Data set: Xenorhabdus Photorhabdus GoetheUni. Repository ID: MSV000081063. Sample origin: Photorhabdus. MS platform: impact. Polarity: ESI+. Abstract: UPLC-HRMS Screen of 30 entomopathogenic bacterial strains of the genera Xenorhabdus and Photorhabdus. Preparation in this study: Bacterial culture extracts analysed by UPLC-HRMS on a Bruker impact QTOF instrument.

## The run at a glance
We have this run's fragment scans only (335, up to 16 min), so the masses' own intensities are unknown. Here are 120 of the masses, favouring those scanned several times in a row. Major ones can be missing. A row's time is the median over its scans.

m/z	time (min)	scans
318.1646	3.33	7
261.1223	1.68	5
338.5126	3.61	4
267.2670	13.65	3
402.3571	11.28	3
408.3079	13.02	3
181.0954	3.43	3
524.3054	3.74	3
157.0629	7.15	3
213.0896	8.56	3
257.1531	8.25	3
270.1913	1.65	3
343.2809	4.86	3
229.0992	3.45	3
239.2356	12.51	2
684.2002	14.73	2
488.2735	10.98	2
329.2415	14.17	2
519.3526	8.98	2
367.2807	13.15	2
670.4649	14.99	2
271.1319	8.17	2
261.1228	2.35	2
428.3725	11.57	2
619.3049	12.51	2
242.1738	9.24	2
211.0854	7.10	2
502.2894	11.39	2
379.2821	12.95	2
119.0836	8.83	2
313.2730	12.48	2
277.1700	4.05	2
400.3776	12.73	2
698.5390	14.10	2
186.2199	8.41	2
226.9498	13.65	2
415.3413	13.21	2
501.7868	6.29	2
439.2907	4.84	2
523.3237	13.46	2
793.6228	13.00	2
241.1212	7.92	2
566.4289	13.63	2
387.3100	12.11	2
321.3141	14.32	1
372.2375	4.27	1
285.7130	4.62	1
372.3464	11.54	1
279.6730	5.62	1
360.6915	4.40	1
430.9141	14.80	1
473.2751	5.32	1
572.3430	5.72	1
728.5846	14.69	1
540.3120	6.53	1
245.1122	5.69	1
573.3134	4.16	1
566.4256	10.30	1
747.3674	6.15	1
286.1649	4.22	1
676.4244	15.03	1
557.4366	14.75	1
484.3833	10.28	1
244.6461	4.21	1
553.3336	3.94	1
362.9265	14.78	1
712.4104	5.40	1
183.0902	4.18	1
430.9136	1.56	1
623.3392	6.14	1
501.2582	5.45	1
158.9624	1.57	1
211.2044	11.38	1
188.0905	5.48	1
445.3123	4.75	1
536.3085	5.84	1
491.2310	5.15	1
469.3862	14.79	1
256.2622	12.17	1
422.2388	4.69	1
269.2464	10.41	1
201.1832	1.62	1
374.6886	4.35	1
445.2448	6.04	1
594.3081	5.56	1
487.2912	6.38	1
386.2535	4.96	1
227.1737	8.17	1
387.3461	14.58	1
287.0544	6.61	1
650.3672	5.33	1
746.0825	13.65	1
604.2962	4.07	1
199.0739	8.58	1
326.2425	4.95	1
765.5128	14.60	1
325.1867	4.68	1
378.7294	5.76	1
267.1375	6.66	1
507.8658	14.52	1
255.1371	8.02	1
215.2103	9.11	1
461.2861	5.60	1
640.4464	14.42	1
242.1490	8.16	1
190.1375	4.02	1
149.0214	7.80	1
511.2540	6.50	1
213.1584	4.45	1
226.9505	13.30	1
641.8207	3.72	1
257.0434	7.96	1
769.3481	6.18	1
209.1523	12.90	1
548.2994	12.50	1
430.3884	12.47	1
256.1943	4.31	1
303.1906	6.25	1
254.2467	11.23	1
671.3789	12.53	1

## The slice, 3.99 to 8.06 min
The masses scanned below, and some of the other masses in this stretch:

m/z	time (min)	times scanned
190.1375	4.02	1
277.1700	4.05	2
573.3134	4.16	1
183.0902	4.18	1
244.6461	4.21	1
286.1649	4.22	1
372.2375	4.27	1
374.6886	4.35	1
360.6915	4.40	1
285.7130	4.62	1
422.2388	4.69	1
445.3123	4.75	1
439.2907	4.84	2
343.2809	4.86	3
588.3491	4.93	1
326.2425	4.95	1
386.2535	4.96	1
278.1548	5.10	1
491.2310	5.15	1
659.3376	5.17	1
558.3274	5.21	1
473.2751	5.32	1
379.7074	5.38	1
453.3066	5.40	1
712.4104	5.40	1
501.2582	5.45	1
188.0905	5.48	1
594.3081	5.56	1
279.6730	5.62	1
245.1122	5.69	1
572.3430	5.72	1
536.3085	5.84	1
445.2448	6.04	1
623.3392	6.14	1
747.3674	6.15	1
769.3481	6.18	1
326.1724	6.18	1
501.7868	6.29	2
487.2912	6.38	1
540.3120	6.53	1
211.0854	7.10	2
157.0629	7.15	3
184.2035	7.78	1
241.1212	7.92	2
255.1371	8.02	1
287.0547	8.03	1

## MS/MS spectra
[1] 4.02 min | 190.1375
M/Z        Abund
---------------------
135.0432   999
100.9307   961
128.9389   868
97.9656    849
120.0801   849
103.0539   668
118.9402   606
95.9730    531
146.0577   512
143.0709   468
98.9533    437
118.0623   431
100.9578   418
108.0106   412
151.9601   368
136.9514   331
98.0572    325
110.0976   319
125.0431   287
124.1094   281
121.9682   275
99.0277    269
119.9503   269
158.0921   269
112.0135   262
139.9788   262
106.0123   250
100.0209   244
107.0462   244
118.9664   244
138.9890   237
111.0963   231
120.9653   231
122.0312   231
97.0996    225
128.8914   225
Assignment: Fragments with one fitting formula: 97.0996 C7H13+. No formula scored well. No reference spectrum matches.

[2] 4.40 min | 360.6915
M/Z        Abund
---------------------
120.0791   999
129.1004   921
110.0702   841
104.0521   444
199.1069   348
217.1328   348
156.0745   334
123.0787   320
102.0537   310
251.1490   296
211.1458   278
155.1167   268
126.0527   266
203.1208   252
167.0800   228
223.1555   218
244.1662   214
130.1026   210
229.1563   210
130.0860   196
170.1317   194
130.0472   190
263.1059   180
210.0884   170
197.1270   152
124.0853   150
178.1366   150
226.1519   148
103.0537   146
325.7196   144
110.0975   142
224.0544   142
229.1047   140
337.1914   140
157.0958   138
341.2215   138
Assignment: Fragments with one fitting formula: 103.0537 C8H7+, 102.0537 C4H8NO2+. No formula scored well. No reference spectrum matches.

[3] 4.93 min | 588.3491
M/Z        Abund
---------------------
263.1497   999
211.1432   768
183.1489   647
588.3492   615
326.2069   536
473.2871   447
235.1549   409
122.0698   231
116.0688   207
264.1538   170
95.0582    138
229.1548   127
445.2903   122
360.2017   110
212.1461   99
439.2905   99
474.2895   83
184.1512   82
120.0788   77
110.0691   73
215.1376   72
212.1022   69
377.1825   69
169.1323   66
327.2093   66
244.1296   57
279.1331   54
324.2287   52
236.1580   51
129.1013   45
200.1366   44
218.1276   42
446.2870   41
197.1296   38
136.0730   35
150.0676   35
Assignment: Ion formula probably C29H46N7O6+. A better scan would help confirm this. Estimated probability 0.65.
Peak assignments:
- 588.3492 C29H46N7O6+ (precursor)
- 377.1825 C18H25N4O5+
- 360.2017 C18H26N5O3+
- 235.1549 C12H19N4O+
- 218.1276 C12H16N3O+
- 215.1376 C10H19N2O3+
- 212.1022 C9H14N3O3+
- 211.1432 C11H19N2O2+
- 200.1366 C9H18N3O2+
- 183.1489 C10H19N2O+
- 169.1323 C9H17N2O+
- 129.1013 C6H13N2O+
- 122.0698 C6H8N3+
- 120.0788 C8H10N+
- 116.0688 C5H10NO2+
- 110.0691 C5H8N3+
- 95.0582 C5H7N2+

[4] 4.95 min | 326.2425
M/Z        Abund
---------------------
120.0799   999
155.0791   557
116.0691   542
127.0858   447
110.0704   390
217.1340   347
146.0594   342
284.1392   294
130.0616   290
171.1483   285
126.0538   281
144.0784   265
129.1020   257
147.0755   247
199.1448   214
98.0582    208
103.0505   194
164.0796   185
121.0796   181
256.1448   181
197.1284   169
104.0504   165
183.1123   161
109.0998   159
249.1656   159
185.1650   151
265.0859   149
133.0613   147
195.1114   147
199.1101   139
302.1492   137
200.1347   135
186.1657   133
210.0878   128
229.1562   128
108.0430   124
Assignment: Fragments with one fitting formula: 116.0691 C5H10NO2+. Tentative formulas, best first: C17H32N3O3+ 0.26. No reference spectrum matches.

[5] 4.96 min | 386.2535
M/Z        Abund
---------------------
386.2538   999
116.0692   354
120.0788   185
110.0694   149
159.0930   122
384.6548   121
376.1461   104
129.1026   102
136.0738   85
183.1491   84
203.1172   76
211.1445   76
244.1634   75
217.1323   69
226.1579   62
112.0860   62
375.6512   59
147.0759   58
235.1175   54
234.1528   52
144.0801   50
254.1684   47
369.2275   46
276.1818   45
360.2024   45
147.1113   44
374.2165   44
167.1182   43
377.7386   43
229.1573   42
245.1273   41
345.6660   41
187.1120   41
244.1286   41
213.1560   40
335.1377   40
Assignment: Precursor loses NH3 to 369.2275. Fragments with one fitting formula: 167.1182 C9H15N2O+, 129.1026 C6H13N2O+, 116.0692 C5H10NO2+. Tentative formulas, best first: C21H32N5O2+ 0.10. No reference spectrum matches.

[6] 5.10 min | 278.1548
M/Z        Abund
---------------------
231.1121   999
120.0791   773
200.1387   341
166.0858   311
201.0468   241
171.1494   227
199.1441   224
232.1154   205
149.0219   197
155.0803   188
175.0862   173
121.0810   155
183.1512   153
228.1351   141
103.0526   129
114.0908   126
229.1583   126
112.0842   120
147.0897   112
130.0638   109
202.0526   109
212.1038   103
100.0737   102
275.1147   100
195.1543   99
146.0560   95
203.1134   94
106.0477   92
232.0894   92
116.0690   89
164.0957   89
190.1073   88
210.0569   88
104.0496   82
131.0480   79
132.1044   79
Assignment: Fragments with one fitting formula: 171.1494 C9H19N2O+, 116.0690 C5H10NO2+, 106.0477 C3H8NO3+. No formula scored well. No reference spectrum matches.

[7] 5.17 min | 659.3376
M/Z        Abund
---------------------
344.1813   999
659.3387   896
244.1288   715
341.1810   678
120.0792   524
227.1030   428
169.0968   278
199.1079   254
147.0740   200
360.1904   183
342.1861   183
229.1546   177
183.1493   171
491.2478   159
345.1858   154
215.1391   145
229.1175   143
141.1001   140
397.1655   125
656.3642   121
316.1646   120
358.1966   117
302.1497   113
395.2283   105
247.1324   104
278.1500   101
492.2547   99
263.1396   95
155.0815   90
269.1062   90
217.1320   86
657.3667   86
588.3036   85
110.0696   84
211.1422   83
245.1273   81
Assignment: Likely formula C32H46N6O9 ([M+H]+, ion C32H47N6O9+). Estimated probability 0.82.
Structure candidates for C32H46N6O9 [M+H]+, most likely first:
- 13% CC(N)C(=O)N1CCCC1C(=O)NC(Cc1ccccc1)C(=O)N1CCCC1C(=O)NC(CCC(=O)O)C(=O)NC(C(=O)O)C(C)C (in silico)
- 87% not listed
Peak assignments:
- 659.3387 C32H47N6O9+ (precursor)
- 588.3036 C29H42N5O8+ (loss of C3H5NO)
- 263.1396 C19H19O+
- 247.1324 C15H19O3+
- 217.1320 C13H17N2O+
- 211.1422 C11H19N2O2+
- 183.1493 C10H19N2O+
- 169.0968 C8H13N2O2+
- 155.0815 C7H11N2O2+
- 147.0740 C5H11N2O3+
- 141.1001 C7H13N2O+
- 120.0792 C8H10N+
- 110.0696 C5H8N3+

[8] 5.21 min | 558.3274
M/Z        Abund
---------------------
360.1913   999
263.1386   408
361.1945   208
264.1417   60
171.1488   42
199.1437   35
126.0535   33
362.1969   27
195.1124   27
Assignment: Likely CC(C)C(N)C(=O)NC(C(=O)N1CCCC1C(=O)N1CCCC1C(=O)NC(Cc1ccccc1)C(=O)O)C(C)C or a close isomer (C29H43N5O6, [M+H]+). Estimated probability 0.79.
Peak assignments:
- 360.1913 C19H26N3O4+
- 171.1488 C9H19N2O+

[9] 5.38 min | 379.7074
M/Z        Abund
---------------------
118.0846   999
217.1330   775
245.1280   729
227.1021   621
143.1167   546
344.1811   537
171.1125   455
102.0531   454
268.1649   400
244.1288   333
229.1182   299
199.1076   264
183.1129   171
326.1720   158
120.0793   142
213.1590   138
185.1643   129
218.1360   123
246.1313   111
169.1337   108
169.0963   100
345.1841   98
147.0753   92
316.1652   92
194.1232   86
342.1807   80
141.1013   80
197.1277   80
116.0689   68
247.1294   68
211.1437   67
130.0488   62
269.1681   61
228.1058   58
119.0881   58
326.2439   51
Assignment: Fragments with one fitting formula: 169.1337 C9H17N2O+, 118.0846 C5H12NO2+, 116.0689 C5H10NO2+, 102.0531 C4H8NO2+. No formula scored well. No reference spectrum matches.

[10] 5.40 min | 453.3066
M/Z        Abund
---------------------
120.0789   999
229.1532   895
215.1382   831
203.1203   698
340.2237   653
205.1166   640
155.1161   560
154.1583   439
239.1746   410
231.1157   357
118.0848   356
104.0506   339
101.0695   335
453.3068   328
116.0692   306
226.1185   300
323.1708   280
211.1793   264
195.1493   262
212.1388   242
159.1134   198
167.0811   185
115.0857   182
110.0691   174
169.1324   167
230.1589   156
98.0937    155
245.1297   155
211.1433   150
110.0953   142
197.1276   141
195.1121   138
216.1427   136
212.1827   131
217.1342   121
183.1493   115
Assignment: Likely formula C23H40N4O5 ([M+H]+, ion C23H41N4O5+). A better scan would help confirm this. Estimated probability 0.70.
Peak assignments:
- 453.3068 C23H41N4O5+ (precursor)
- 323.1708 C15H23N4O4+
- 245.1297 C19H17+
- 231.1157 C18H15+
- 229.1532 C11H21N2O3+
- 215.1382 C10H19N2O3+
- 211.1793 C12H23N2O+
- 211.1433 C11H19N2O2+
- 205.1166 C8H17N2O4+
- 197.1276 C10H17N2O2+
- 195.1493 C11H19N2O+
- 195.1121 C10H15N2O2+
- 183.1493 C10H19N2O+
- 169.1324 C9H17N2O+
- 167.0811 C8H11N2O2+
- 155.1161 C8H15N2O+
- 154.1583 C10H20N+
- 120.0789 C8H10N+
- 118.0848 C5H12NO2+
- 116.0692 C5H10NO2+
- 115.0857 C5H11N2O+
- 110.0953 C7H12N+
- 110.0691 C5H8N3+
- 101.0695 C4H9N2O+
- 98.0937 C6H12N+

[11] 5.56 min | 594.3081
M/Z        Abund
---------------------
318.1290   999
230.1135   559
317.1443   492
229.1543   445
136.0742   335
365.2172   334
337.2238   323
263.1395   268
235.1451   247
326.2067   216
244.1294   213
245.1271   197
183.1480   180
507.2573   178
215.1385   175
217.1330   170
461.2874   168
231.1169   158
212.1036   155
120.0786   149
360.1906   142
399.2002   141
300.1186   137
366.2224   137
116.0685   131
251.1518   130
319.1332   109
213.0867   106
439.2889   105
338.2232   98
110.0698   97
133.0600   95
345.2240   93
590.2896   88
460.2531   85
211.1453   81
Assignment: Fragments with one fitting formula: 116.0685 C5H10NO2+. No formula scored well. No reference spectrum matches.

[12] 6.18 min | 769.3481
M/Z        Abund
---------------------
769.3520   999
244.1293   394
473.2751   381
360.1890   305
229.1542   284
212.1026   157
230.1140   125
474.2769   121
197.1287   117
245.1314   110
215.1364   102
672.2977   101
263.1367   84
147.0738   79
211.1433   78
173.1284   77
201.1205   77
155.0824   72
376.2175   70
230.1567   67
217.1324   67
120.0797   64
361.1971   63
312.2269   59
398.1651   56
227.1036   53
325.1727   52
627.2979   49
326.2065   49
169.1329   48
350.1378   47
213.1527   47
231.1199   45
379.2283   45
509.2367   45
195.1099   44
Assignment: Likely formula C39H50N6O9 ([M+Na]+, ion C39H50N6NaO9+). Another ion of the same compound would help confirm this. Estimated probability 0.90.
Peak assignments:
- 769.3520 C39H50N6NaO9+ (precursor)
- 217.1324 C13H17N2O+
- 169.1329 C9H17N2O+
- 120.0797 C8H10N+

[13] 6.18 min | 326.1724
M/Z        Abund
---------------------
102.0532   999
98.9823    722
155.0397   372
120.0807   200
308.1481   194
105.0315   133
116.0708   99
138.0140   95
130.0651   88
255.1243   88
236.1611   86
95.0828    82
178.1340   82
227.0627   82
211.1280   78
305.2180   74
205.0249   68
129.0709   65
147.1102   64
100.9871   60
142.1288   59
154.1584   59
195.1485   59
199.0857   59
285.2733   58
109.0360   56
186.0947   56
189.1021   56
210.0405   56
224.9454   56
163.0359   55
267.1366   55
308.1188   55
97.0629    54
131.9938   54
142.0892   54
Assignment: Fragments with one fitting formula: 154.1584 C10H20N+, 147.1102 C6H15N2O2+, 116.0708 C5H10NO2+, 102.0532 C4H8NO2+. No formula scored well. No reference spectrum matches.

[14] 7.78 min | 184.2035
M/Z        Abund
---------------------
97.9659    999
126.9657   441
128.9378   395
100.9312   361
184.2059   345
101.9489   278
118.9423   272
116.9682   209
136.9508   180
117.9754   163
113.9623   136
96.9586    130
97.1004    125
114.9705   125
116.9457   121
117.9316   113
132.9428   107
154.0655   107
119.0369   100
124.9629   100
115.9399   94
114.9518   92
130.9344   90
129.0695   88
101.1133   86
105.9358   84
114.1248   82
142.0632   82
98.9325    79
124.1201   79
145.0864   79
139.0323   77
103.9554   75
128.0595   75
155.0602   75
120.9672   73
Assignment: Fragments with one fitting formula: 114.1248 C7H16N+, 97.1004 C7H13+. No formula scored well. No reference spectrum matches.

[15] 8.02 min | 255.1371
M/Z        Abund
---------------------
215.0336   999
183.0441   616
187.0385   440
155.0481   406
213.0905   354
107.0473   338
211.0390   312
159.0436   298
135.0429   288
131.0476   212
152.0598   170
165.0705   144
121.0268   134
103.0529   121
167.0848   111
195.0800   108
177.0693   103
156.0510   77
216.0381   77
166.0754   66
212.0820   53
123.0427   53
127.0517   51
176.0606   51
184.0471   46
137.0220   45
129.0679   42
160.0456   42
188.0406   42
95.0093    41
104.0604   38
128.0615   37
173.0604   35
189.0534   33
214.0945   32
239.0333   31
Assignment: Likely formula C17H18O2 ([M+H]+, ion C17H19O2+). Estimated probability 0.77.
Structure candidates for C17H18O2 [M+H]+, most likely first:
- 11% Benvitimod, CC(C)c1c(O)cc(C=Cc2ccccc2)cc1O
- 89% not listed
Peak assignments:
- 213.0905 C14H13O2+ (loss of C3H6)
- 195.0800 C14H11O+ (loss of C3H8O)
- 183.0441 C12H7O2+ (loss of C5H12)
- 177.0693 C14H9+
- 167.0848 C13H11+ (loss of C4H8O2)
- 159.0436 C10H7O2+ (loss of C7H12)
- 155.0481 C11H7O+
- 135.0429 C8H7O2+
- 131.0476 C9H7O+
- 129.0679 C10H9+
- 127.0517 C10H7+
- 123.0427 C7H7O2+
- 121.0268 C7H5O2+
- 107.0473 C7H7O+
- 103.0529 C8H7+

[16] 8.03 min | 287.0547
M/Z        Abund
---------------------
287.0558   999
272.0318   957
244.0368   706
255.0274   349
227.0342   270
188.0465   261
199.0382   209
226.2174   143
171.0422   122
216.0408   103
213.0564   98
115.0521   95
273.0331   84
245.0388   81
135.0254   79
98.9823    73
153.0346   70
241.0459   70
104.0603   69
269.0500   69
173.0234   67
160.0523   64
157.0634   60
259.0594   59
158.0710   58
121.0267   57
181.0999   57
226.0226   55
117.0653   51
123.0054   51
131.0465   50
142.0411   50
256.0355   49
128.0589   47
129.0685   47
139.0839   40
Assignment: Precursor loses CH4O to 255.0274, C2H4O2 to 227.0342. Tentative formulas, best first: C12H15O6S+ 0.08. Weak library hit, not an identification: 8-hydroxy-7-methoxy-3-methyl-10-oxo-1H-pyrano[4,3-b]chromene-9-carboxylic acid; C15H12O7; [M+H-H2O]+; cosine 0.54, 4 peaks. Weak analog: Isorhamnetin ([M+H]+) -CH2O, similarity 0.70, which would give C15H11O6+.

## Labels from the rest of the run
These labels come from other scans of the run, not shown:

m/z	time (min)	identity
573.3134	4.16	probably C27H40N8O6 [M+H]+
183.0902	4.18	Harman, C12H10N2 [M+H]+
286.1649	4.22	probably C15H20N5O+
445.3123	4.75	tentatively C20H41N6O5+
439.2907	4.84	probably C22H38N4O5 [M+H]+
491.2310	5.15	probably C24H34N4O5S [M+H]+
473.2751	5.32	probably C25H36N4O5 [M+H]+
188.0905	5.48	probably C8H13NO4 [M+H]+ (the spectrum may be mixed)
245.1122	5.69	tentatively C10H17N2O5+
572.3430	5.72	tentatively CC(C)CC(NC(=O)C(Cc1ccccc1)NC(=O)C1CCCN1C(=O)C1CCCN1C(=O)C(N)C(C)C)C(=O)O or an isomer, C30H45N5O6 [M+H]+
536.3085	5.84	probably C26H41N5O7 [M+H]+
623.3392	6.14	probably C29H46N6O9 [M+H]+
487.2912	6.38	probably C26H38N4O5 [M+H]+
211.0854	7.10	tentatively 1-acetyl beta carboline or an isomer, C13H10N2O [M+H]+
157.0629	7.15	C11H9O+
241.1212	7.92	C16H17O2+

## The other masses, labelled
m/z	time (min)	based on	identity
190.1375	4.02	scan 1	unlabelled
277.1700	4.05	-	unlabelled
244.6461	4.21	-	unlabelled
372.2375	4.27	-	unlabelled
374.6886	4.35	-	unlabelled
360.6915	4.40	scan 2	unlabelled
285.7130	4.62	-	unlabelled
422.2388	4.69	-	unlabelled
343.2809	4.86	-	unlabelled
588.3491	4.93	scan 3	tentatively C29H46N7O6+
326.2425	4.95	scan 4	unlabelled
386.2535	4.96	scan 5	unlabelled
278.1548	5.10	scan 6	unlabelled
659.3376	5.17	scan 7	probably C32H46N6O9 [M+H]+
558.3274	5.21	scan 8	likely CC(C)C(N)C(=O)NC(C(=O)N1CCCC1C(=O)N1CCCC1C(=O)NC(Cc1ccccc1)C(=O)O)C(C)C or an isomer, C29H43N5O6 [M+H]+
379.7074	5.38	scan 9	unlabelled
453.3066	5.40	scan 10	probably C23H40N4O5 [M+H]+
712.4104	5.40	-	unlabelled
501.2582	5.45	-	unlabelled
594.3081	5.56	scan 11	unlabelled
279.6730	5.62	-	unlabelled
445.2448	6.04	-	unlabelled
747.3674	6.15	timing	probably [M+H]+ of the molecule that gives 769.3481 (C39H50N6O9)
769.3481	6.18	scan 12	probably C39H50N6O9 [M+Na]+
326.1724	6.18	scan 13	unlabelled
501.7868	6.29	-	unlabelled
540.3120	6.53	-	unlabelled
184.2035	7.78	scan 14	unlabelled
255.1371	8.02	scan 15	probably C17H18O2 [M+H]+
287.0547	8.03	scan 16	unlabelled

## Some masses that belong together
- At 6.18 min, 2 masses probably come from one molecule, C39H50N6O9: 769.3481 [M+Na]+ and 747.3674 [M+H]+.